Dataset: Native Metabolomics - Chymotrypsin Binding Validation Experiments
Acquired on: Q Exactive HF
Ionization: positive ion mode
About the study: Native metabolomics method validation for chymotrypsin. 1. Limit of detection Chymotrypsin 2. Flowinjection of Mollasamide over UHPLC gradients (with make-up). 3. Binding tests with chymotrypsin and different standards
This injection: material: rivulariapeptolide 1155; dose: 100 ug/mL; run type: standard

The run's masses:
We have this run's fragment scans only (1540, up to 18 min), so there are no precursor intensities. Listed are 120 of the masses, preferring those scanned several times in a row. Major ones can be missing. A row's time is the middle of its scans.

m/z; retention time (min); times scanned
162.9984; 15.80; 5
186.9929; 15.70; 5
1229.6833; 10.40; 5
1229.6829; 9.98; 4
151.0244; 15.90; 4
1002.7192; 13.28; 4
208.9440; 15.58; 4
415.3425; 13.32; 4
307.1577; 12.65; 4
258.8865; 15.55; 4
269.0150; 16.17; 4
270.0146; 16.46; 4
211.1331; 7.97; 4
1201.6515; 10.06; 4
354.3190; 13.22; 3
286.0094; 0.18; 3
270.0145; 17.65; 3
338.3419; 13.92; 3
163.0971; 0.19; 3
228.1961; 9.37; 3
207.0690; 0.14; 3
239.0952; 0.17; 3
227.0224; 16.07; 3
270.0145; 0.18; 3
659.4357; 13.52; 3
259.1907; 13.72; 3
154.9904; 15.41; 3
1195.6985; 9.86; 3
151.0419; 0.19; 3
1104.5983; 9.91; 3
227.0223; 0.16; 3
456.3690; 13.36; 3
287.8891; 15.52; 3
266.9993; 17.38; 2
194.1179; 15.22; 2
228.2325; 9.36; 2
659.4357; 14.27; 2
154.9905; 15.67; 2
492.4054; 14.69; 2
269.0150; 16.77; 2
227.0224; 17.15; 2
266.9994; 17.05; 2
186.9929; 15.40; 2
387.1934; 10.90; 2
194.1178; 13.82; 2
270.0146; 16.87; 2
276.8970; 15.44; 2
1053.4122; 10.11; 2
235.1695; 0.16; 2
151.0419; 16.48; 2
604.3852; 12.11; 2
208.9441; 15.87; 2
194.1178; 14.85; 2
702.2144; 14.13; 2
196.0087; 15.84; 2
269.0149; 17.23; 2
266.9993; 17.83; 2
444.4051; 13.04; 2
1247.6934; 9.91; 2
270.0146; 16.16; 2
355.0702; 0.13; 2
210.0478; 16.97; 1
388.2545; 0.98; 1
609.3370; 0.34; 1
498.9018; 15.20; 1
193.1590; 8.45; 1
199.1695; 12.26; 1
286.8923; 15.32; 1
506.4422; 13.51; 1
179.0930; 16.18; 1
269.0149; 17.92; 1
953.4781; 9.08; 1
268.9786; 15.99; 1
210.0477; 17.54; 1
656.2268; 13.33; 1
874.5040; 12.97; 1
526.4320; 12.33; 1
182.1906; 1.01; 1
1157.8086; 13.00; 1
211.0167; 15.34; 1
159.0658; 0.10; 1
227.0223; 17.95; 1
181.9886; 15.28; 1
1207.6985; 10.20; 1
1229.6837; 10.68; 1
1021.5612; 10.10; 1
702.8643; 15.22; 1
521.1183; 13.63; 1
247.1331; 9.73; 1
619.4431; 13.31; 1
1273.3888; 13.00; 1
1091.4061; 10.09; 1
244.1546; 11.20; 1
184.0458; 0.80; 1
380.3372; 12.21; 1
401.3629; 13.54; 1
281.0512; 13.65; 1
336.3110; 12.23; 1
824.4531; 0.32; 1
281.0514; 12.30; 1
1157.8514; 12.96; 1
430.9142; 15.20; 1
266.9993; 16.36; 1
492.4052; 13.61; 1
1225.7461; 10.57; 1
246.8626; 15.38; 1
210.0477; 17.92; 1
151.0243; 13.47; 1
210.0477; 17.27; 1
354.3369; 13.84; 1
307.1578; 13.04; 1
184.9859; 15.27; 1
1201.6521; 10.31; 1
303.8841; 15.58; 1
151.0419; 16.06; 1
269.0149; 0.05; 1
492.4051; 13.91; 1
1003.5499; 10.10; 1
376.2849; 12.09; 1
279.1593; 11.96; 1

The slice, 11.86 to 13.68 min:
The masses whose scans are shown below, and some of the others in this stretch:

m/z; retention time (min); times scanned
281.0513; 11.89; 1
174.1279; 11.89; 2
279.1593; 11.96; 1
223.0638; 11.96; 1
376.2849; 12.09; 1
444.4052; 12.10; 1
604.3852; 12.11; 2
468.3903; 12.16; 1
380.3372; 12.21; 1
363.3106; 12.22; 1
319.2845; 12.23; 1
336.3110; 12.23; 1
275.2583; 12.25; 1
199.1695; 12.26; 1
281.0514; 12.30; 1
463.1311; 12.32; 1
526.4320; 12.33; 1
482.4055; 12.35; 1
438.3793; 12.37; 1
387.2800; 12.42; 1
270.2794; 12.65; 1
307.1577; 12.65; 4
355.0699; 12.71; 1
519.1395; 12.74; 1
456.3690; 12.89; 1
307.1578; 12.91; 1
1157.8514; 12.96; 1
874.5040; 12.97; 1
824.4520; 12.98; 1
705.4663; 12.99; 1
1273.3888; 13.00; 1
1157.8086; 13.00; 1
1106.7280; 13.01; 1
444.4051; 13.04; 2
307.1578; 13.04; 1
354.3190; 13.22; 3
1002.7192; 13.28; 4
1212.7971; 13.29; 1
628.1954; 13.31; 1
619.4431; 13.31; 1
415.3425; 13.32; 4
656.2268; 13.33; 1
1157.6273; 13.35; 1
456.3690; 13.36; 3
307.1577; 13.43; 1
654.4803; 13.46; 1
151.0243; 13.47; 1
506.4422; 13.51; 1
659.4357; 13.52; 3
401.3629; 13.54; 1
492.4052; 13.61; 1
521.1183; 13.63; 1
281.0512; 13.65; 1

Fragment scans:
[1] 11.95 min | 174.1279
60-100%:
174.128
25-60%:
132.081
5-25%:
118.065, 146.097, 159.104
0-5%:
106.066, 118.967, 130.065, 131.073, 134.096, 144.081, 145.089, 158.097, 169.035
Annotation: Likely 2,2,4-Trimethyl-1,2-dihydroquinoline, CC1=CC(C)(C)Nc2ccccc21 (C12H15N, [M+H]+). (p = 0.86).
Peaks:
m/z 106.066 C7H8N+
m/z 118.065 C8H8N+
m/z 130.065 C9H8N+
m/z 132.081 C9H10N+
m/z 134.096 C9H12N+
m/z 144.081 C10H10N+
m/z 145.089 C10H11N+•
m/z 146.097 C10H12N+
m/z 158.097 C11H12N+
m/z 159.104 C11H13N+•
m/z 174.128 precursor
Structure candidates for C12H15N [M+H]+, most likely first:
86% 2,2,4-Trimethyl-1,2-dihydroquinoline, CC1=CC(C)(C)Nc2ccccc21
14% not listed

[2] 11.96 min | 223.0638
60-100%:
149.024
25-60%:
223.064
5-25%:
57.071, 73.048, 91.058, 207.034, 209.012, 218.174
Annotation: Reads as calcium adduct ion (CaC10H15O3+). (p = 0.57)

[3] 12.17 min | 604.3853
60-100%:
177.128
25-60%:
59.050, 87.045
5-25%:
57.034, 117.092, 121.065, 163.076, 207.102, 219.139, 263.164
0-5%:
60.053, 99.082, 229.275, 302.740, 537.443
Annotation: Tentatively Cc1cc(CCC(=O)OCCOCCOCCOC(=O)CCc2cc(C)c(O)c(C(C)(C)C)c2)cc(C(C)(C)C)c1O (C34H50O8, [M+NH4]+). (p = 0.68). Class: Benzene and substituted derivatives.
Peaks:
m/z 57.034 C3H5O+
m/z 59.050 C3H7O+
m/z 87.045 C4H7O2+
m/z 117.092 C6H13O2+
m/z 121.065 C8H9O+
m/z 163.076 C10H11O2+
m/z 177.128 C12H17O+
m/z 207.102 C12H15O3+
m/z 219.139 C14H19O2+
m/z 263.164 C16H23O3+
Structure candidates for C34H50O8 [M+NH4]+, most likely first:
68% Cc1cc(CCC(=O)OCCOCCOCCOC(=O)CCc2cc(C)c(O)c(C(C)(C)C)c2)cc(C(C)(C)C)c1O
32% not listed

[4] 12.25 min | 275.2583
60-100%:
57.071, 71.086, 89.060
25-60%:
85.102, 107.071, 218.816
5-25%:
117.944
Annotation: Likely 2-(2-dodecoxyethoxy)ethanol, CCCCCCCCCCCCOCCOCCO or a close isomer (C16H34O3, [M+H]+). (p = 0.76). Class: Organooxygen compounds.
Peaks:
m/z 57.071 C4H9+
m/z 71.086 C5H11+
m/z 85.102 C6H13+
m/z 107.071 C4H11O3+

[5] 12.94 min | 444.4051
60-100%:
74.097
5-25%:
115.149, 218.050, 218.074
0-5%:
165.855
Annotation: Best ion formula, uncertain: C26H54NO4+. (p = 0.84). Class: Glycerolipids.
Peaks:
m/z 74.097 C4H12N+
m/z 115.149 C8H19+

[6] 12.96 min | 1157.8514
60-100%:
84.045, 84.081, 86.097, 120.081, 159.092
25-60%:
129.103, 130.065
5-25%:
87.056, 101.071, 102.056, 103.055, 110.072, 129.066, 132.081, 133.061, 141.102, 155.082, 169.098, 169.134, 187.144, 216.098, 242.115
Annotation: Fragments with one fitting formula: 169.098 C8H13N2O2+, 159.092 C10H11N2+, 155.082 C7H11N2O2+, 141.102 C7H13N2O+, 132.081 C9H10N+, 130.065 C9H8N+, 129.103 C6H13N2O+, 129.066 C5H9N2O2+, 120.081 C8H10N+, 110.072 C5H8N3+, 103.055 C8H7+, 102.056 C4H8NO2+, 101.071 C4H9N2O+, 87.056 C3H7N2O+, 86.097 C5H12N+, 84.081 C5H10N+, 84.045 C4H6NO+. Possible markers: 159.092 (tryptophan immonium), 130.065 (indole methylene), 120.081 (phenylalanine immonium). No confident formula. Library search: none.

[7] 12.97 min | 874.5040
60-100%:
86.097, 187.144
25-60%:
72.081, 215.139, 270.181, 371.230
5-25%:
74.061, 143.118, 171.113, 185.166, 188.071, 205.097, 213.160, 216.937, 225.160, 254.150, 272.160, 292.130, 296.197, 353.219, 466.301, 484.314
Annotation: Fragments with one fitting formula: 143.118 C7H15N2O+, 86.097 C5H12N+, 74.061 C3H8NO+, 72.081 C4H10N+. Possible markers: 86.097 (leucine or isoleucine immonium). No confident formula. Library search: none.

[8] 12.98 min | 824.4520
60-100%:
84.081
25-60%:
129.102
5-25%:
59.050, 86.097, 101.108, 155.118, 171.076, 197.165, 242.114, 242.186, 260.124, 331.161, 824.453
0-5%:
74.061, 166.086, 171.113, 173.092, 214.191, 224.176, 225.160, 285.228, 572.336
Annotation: Fragments with one fitting formula: 155.118 C8H15N2O+, 129.102 C6H13N2O+, 101.108 C5H13N2+, 86.097 C5H12N+, 84.081 C5H10N+, 59.050 C3H7O+. Possible markers: 84.081 (lysine or pipecolate immonium). No confident formula. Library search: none.

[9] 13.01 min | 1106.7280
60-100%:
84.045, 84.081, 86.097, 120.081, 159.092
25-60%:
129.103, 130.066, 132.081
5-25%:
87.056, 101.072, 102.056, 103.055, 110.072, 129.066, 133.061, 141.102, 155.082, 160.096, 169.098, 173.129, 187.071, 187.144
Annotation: Fragments with one fitting formula: 169.098 C8H13N2O2+, 155.082 C7H11N2O2+, 141.102 C7H13N2O+, 132.081 C9H10N+, 130.066 C9H8N+, 129.103 C6H13N2O+, 129.066 C5H9N2O2+, 120.081 C8H10N+, 110.072 C5H8N3+, 103.055 C8H7+, 102.056 C4H8NO2+, 101.072 C4H9N2O+, 87.056 C3H7N2O+, 86.097 C5H12N+, 84.081 C5H10N+, 84.045 C4H6NO+. Possible markers: 130.066 (indole methylene), 120.081 (phenylalanine immonium), 110.072 (histidine immonium). No confident formula. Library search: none.

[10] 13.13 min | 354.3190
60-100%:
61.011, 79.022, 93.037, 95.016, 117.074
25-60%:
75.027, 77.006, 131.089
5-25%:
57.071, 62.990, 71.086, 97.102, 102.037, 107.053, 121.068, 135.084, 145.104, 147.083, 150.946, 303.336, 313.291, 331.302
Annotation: Fragments with one fitting formula: 97.102 C7H13+, 71.086 C5H11+, 57.071 C4H9+. No confident formula. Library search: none.

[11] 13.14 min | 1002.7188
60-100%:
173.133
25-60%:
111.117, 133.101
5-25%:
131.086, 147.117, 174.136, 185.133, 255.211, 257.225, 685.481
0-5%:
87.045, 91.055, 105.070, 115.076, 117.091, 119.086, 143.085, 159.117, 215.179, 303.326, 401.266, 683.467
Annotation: Fragments with one fitting formula: 173.133 C13H17+, 147.117 C11H15+, 133.101 C10H13+, 131.086 C10H11+, 111.117 C8H15+. No confident formula. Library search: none.

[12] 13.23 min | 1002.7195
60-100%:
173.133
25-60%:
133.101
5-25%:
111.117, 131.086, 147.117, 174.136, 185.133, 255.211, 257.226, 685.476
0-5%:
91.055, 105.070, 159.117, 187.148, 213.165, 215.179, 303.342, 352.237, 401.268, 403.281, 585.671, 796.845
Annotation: Fragments with one fitting formula: 173.133 C13H17+, 133.101 C10H13+, 131.086 C10H11+, 111.117 C8H15+. No confident formula. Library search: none.

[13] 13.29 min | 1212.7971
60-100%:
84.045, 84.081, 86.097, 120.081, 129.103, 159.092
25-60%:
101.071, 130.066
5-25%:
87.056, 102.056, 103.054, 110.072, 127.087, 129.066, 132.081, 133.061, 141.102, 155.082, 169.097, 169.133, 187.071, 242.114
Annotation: Fragments with one fitting formula: 155.082 C7H11N2O2+, 141.102 C7H13N2O+, 132.081 C9H10N+, 130.066 C9H8N+, 129.103 C6H13N2O+, 129.066 C5H9N2O2+, 127.087 C6H11N2O+, 120.081 C8H10N+, 110.072 C5H8N3+, 103.054 C8H7+, 102.056 C4H8NO2+, 101.071 C4H9N2O+, 87.056 C3H7N2O+, 86.097 C5H12N+, 84.081 C5H10N+, 84.045 C4H6NO+. Possible markers: 130.066 (indole methylene), 120.081 (phenylalanine immonium), 110.072 (histidine immonium). No confident formula. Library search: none.

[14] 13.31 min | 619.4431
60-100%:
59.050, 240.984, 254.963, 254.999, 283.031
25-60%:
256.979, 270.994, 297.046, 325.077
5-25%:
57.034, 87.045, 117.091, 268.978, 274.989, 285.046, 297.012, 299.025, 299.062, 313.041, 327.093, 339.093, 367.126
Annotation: Fragments with one fitting formula: 117.091 C6H13O2+, 87.045 C4H7O2+, 59.050 C3H7O+, 57.034 C3H5O+. No confident formula. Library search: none.

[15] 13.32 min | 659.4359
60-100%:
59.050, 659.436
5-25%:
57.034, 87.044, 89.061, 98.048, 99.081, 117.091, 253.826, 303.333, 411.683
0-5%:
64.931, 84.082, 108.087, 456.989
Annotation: Fragments with one fitting formula: 117.091 C6H13O2+, 99.081 C6H11O+, 89.061 C4H9O2+, 87.044 C4H7O2+, 59.050 C3H7O+, 57.034 C3H5O+. Formula candidates: C35H63O11+, score 0.20. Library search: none.

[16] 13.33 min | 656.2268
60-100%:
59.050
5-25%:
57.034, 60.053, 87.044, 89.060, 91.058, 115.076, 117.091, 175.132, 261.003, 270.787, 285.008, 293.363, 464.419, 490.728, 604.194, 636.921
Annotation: Fragments with one fitting formula: 117.091 C6H13O2+, 115.076 C6H11O2+, 89.060 C4H9O2+, 87.044 C4H7O2+, 59.050 C3H7O+, 57.034 C3H5O+. No confident formula. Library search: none.

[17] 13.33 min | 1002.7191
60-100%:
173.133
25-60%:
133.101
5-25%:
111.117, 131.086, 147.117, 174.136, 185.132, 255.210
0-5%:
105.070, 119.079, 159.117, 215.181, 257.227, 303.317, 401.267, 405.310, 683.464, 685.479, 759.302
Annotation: Fragments with one fitting formula: 173.133 C13H17+, 147.117 C11H15+, 133.101 C10H13+, 131.086 C10H11+, 111.117 C8H15+. No confident formula. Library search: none.

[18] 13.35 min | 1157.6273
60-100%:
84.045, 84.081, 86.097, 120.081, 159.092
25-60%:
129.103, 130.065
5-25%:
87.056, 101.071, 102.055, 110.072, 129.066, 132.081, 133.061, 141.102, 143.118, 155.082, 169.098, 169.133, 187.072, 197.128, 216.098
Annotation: Fragments with one fitting formula: 169.098 C8H13N2O2+, 159.092 C10H11N2+, 155.082 C7H11N2O2+, 132.081 C9H10N+, 130.065 C9H8N+, 129.103 C6H13N2O+, 129.066 C5H9N2O2+, 120.081 C8H10N+, 110.072 C5H8N3+, 102.055 C4H8NO2+, 101.071 C4H9N2O+, 87.056 C3H7N2O+, 86.097 C5H12N+, 84.081 C5H10N+, 84.045 C4H6NO+. Possible markers: 159.092 (tryptophan immonium), 130.065 (indole methylene), 120.081 (phenylalanine immonium). No confident formula. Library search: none.

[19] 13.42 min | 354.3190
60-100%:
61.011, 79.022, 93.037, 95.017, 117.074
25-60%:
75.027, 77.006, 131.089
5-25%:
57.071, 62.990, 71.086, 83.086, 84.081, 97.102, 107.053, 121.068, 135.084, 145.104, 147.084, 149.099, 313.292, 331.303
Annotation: Fragments with one fitting formula: 97.102 C7H13+, 84.081 C5H10N+, 83.086 C6H11+, 71.086 C5H11+, 57.071 C4H9+. No confident formula. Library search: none.

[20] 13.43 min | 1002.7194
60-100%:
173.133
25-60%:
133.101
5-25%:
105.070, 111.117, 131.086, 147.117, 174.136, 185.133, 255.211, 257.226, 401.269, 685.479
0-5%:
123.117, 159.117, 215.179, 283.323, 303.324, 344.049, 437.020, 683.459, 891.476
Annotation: Fragments with one fitting formula: 173.133 C13H17+, 133.101 C10H13+, 131.086 C10H11+, 111.117 C8H15+, 105.070 C8H9+. No confident formula. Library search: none.

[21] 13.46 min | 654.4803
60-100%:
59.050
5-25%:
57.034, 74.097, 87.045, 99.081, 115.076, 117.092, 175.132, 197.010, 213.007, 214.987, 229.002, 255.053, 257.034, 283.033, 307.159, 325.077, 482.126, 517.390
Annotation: Best ion formula, uncertain: C33H68NO11+. (p = 0.76).
Peaks:
m/z 57.034 C3H5O+
m/z 59.050 C3H7O+
m/z 74.097 C4H12N+
m/z 87.045 C4H7O2+
m/z 99.081 C6H11O+
m/z 115.076 C6H11O2+
m/z 117.092 C6H13O2+

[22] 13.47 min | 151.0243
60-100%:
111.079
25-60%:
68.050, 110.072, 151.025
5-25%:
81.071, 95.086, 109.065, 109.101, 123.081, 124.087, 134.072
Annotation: No confident formula. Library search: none.

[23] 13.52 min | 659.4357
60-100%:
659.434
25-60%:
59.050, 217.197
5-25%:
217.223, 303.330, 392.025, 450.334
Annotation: Best ion formula, uncertain: C33H64NaO11+. This ion alone may not settle the call. (p = 0.74).
Peaks:
m/z 59.050 C3H7O+
m/z 217.197 C16H25+
m/z 659.434 precursor

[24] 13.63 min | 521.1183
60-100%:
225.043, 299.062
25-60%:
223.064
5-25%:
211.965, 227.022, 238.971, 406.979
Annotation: Reads as siloxane background ion. (p = 0.95)

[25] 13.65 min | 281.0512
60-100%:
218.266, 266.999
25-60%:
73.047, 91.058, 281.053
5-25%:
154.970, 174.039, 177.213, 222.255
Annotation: Reads as siloxane background ion. A better scan would help confirm this. (p = 0.93)

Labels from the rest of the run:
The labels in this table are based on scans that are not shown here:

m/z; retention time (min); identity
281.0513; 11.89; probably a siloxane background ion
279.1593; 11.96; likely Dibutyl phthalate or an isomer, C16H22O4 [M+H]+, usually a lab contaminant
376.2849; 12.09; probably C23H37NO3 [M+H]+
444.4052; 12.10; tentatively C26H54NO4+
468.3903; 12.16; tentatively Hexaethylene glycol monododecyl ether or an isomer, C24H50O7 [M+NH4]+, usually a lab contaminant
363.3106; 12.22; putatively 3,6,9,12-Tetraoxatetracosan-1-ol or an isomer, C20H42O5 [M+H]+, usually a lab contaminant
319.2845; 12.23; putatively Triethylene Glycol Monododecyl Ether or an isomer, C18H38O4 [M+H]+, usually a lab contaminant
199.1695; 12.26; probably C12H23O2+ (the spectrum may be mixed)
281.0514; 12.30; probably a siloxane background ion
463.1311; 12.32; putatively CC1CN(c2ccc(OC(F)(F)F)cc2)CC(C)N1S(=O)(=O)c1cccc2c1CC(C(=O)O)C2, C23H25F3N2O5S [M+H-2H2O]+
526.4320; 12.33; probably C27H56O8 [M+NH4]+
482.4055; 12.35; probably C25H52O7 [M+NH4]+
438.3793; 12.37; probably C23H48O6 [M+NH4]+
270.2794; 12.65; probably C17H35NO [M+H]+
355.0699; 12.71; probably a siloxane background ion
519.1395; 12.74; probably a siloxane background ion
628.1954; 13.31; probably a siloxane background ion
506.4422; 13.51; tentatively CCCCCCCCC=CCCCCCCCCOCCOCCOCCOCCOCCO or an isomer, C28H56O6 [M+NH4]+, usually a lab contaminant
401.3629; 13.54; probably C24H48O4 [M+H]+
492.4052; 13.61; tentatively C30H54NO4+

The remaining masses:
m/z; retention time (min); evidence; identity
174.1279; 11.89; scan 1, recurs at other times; likely 2,2,4-Trimethyl-1,2-dihydroquinoline, C12H15N [M+H]+, usually a lab contaminant (perhaps background, or a peak's tail)
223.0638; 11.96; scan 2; probably a calcium adduct ion
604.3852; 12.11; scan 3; tentatively Cc1cc(CCC(=O)OCCOCCOCCOC(=O)CCc2cc(C)c(O)c(C(C)(C)C)c2)cc(C(C)(C)C)c1O, C34H50O8 [M+NH4]+, usually a lab contaminant
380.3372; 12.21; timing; probably [M+NH4]+ of the molecule that gives 363.3106 (putatively 3,6,9,12-Tetraoxatetracosan-1-ol or an isomer), usually a lab contaminant
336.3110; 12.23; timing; probably [M+NH4]+ of the molecule that gives 319.2845 (putatively Triethylene Glycol Monododecyl Ether or an isomer), usually a lab contaminant
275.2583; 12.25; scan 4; likely 2-(2-dodecoxyethoxy)ethanol or an isomer, C16H34O3 [M+H]+, usually a lab contaminant
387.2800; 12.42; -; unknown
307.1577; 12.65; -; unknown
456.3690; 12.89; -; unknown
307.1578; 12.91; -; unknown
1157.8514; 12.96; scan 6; unknown
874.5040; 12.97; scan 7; unknown
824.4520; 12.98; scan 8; unknown
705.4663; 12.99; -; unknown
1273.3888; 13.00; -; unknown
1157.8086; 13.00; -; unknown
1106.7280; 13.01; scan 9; unknown
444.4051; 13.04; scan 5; tentatively C26H54NO4+
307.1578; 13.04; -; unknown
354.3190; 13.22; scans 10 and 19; unknown
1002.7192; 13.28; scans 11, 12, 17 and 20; unknown
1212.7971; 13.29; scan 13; unknown
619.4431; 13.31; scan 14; unknown
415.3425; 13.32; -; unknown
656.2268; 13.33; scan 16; unknown
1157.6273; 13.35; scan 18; unknown
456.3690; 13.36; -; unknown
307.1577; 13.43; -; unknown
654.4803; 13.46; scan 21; tentatively C33H68NO11+
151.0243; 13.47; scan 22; unknown
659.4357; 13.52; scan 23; tentatively C33H64NaO11+
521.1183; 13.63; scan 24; probably a siloxane background ion
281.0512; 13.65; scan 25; probably a siloxane background ion

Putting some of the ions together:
- At 12.22 min, 2 masses probably come from one molecule, putatively 3,6,9,12-Tetraoxatetracosan-1-ol or an isomer (C20H42O5), usually a lab contaminant: 363.3106 [M+H]+ and 380.3372 [M+NH4]+.
- At 12.23 min, 2 masses probably come from one molecule, putatively Triethylene Glycol Monododecyl Ether or an isomer (C18H38O4), usually a lab contaminant: 319.2845 [M+H]+ and 336.3110 [M+NH4]+.